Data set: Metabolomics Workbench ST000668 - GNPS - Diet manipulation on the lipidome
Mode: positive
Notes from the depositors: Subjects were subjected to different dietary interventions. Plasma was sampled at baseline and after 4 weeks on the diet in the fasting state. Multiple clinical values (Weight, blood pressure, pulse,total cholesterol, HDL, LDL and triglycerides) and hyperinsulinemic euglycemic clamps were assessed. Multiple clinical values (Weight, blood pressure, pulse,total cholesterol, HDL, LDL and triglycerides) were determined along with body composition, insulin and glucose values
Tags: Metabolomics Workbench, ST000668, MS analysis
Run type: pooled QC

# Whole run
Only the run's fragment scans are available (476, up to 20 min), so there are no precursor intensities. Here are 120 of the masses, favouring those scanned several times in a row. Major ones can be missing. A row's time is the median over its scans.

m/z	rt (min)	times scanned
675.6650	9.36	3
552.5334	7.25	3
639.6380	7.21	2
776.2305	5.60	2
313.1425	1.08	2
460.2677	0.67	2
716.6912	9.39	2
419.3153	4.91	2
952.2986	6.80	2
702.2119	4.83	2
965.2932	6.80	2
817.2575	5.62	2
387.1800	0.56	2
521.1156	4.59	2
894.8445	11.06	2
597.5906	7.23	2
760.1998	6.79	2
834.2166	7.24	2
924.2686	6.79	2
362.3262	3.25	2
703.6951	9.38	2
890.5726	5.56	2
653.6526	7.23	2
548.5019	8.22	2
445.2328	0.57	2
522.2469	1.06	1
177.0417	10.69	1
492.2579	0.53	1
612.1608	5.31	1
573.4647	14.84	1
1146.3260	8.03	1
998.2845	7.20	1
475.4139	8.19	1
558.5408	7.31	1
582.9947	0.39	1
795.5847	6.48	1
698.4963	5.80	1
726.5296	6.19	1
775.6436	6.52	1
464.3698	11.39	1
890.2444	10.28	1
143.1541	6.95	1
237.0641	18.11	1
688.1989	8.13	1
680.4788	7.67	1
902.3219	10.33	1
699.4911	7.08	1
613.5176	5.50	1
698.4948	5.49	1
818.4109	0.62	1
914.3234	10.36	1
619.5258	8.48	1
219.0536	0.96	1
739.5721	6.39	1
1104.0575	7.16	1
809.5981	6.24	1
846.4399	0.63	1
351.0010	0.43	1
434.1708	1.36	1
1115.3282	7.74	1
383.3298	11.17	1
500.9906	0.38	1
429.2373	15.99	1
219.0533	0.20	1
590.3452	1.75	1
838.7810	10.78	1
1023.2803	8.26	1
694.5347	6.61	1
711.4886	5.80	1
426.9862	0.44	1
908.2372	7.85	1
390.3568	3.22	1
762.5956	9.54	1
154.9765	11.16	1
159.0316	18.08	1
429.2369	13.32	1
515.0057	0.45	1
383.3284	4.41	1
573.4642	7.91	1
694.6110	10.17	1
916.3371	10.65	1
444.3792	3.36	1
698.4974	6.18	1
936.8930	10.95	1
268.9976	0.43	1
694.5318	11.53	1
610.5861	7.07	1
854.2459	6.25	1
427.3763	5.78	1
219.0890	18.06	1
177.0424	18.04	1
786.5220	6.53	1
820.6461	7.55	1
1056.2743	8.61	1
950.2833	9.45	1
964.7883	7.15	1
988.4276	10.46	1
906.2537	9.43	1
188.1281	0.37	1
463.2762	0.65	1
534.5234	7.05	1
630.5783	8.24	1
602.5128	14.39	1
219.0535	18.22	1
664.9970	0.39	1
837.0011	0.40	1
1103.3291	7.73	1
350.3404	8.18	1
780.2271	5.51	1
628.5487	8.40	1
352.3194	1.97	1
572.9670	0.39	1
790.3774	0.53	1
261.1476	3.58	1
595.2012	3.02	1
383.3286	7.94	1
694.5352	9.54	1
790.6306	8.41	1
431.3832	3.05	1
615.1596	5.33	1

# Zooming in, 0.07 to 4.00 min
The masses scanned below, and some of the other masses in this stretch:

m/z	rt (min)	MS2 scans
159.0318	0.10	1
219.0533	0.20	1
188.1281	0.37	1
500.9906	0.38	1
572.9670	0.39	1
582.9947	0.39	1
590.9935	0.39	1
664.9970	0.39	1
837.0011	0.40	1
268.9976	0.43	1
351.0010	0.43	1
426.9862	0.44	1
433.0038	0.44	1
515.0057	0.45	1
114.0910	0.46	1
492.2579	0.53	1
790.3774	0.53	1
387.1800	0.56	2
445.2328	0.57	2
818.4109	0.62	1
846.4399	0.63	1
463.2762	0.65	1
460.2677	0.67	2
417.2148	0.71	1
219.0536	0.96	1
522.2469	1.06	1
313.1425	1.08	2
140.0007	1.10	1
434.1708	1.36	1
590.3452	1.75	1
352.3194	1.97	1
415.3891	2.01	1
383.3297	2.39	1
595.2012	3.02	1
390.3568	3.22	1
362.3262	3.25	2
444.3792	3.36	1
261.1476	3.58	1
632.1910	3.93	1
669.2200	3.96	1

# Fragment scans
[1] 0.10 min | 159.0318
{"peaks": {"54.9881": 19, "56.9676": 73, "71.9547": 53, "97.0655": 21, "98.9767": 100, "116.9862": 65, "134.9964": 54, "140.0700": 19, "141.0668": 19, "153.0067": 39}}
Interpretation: Reads as inorganic or metal-containing ion.

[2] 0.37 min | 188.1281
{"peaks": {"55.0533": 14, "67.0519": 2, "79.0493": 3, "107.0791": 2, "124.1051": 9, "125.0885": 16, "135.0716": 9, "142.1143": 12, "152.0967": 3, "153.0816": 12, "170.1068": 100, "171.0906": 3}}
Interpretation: Best ion formula, uncertain: C9H18NO3+. Much of the strong signal is not assigned to this ion.

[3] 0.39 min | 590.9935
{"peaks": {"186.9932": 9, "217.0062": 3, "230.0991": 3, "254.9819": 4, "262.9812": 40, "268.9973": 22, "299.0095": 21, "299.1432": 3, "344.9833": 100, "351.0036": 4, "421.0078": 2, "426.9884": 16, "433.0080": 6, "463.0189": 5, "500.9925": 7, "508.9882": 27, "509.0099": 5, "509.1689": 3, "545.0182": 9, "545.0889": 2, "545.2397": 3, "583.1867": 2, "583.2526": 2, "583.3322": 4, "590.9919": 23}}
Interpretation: Reads as inorganic or metal-containing ion.

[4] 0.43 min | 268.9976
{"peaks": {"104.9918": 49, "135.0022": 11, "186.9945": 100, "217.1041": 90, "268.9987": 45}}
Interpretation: Reads as salt cluster ion (C6H9O6Na4+). This scan alone may not settle the call.

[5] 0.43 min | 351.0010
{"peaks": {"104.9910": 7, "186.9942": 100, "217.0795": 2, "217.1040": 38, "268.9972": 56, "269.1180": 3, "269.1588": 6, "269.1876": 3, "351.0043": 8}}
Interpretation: Reads as salt cluster ion (C8H12O8Na5+).

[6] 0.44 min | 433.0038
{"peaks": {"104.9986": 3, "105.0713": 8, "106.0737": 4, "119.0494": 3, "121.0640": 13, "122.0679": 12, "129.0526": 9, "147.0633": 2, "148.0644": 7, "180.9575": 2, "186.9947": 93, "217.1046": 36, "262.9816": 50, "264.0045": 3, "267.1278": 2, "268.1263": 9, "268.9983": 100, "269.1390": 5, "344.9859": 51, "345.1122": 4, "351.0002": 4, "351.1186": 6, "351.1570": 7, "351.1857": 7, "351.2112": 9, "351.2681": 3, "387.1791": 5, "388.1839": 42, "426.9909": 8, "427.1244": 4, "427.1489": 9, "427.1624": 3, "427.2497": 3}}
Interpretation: Reads as inorganic or metal-containing ion. This scan alone may not settle the call.

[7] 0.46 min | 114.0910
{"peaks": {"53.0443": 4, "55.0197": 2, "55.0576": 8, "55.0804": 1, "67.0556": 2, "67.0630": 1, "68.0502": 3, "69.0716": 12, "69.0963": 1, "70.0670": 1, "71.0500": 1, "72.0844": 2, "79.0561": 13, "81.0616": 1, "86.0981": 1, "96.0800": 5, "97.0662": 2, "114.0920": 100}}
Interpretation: Best ion formula, uncertain: C6H12NO+. The call may need more than this one scan.

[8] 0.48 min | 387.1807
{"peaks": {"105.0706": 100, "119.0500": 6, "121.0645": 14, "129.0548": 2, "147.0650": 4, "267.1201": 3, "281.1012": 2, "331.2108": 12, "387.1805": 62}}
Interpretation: C22H27O6+; most likely C22H26O6 as [M+H]+. No structure assigned.
Peak assignments: 105.0706 = C8H9+; 119.0500 = C8H7O+; 121.0645 = C8H9O+; 387.1805 = C22H27O6+ (precursor)
Possible structures for C22H26O6 [M+H]+ (probability): Cc1ccc(C2OC3COC(c4ccc(C)cc4)OC3C(C(O)CO)O2)cc1: 51%; Cc1ccc(C2OCC(C3OC(c4ccc(C)cc4)OC3C(O)CO)O2)cc1: 5%; Cc1ccc(C2OCC(C(O)C(O)C3COC(c4ccc(C)cc4)O3)O2)cc1: 4%; not listed: 40%

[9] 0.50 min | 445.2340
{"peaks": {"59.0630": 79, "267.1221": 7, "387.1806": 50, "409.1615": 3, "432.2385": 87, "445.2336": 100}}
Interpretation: Best ion formula, uncertain: C24H33N2O6+. This ion alone may not settle the call. Much of the strong signal is not assigned to this ion.

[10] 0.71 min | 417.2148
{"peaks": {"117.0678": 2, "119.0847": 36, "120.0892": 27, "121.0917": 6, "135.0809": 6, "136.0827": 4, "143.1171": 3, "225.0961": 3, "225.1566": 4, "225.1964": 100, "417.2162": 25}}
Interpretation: Fragments with one fitting formula: 135.0809 C9H11O+, 119.0847 C9H11+.

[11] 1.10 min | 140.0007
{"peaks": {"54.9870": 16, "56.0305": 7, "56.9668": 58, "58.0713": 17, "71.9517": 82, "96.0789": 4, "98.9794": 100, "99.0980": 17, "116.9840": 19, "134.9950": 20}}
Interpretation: Reads as inorganic or metal-containing ion.

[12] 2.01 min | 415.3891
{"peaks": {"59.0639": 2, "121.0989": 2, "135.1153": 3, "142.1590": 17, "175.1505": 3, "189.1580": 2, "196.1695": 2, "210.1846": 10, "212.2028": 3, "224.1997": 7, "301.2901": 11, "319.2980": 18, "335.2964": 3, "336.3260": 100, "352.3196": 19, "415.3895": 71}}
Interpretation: Formula candidates: C24H51N2O3+, score 0.82. Top candidate: [M+H]+ of C24H50N2O3. Assuming C24H51N2O3+: fragments: 352.3196 C22H42NO2+, 336.3260 C22H42NO+, 319.2980 C22H39O+, 301.2901 C22H37+, 224.1997 C14H26NO+, 210.1846 C13H24NO+, 142.1590 C9H20N+.

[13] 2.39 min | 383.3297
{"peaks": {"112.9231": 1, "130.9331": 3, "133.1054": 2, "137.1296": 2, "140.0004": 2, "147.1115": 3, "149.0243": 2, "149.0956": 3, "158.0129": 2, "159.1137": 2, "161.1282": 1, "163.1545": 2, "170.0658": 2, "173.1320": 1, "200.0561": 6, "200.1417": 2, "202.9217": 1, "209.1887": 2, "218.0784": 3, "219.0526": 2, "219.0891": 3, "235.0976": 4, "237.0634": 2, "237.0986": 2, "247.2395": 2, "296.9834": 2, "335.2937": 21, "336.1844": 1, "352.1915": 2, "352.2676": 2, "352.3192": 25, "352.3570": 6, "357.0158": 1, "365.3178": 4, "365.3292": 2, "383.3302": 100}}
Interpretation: Best ion formula, uncertain: C27H43O+.

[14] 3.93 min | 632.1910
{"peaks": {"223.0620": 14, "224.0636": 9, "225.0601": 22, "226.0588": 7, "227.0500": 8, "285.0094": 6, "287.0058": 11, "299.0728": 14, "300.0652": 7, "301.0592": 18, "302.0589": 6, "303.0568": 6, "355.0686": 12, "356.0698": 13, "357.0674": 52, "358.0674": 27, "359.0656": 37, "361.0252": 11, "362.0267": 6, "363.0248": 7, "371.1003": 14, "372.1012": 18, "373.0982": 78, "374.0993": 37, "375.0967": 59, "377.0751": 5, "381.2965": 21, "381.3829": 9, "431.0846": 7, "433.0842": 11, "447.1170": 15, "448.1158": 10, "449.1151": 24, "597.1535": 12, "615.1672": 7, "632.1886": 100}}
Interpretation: Formula candidates: C25H34N3O16+, score 0.09. Neutral losses: H2O + NH3 to 597.1535.

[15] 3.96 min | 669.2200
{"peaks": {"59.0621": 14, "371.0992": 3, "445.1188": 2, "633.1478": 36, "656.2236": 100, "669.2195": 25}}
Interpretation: Reads as siloxane background ion. This scan alone may not settle the call.

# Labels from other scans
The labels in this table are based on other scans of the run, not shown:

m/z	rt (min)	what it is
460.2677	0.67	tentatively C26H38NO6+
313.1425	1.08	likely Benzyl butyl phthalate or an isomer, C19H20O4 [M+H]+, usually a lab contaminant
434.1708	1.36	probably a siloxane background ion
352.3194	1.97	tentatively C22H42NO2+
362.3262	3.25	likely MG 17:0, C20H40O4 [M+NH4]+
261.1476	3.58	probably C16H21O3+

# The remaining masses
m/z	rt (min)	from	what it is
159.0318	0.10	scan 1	probably an inorganic or metal-containing ion
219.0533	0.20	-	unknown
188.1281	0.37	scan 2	tentatively C9H18NO3+ (the spectrum may be mixed)
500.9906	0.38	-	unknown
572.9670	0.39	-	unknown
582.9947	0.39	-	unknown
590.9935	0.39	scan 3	probably an inorganic or metal-containing ion
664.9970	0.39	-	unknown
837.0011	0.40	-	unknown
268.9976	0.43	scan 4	probably a salt cluster ion
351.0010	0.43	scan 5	probably a salt cluster ion
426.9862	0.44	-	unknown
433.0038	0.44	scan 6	probably an inorganic or metal-containing ion
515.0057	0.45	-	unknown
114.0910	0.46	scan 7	tentatively C6H12NO+
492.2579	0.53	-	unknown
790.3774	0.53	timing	probably [2M+NH4]+ of the molecule that gives 387.1800 (C22H26O6)
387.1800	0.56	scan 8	probably C22H26O6 [M+H]+
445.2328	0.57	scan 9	tentatively C24H33N2O6+ (the spectrum may be mixed)
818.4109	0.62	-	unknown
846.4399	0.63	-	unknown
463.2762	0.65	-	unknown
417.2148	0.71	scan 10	unknown
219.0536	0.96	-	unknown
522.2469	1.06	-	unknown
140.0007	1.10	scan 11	probably an inorganic or metal-containing ion
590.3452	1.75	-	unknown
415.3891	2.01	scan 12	unknown
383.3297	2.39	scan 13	tentatively C27H43O+
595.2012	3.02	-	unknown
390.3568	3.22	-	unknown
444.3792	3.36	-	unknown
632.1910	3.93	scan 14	unknown
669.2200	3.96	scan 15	probably a siloxane background ion

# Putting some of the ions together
- At 0.56 min, 2 masses probably come from one molecule, C22H26O6: 387.1800 [M+H]+ and 790.3774 [2M+NH4]+.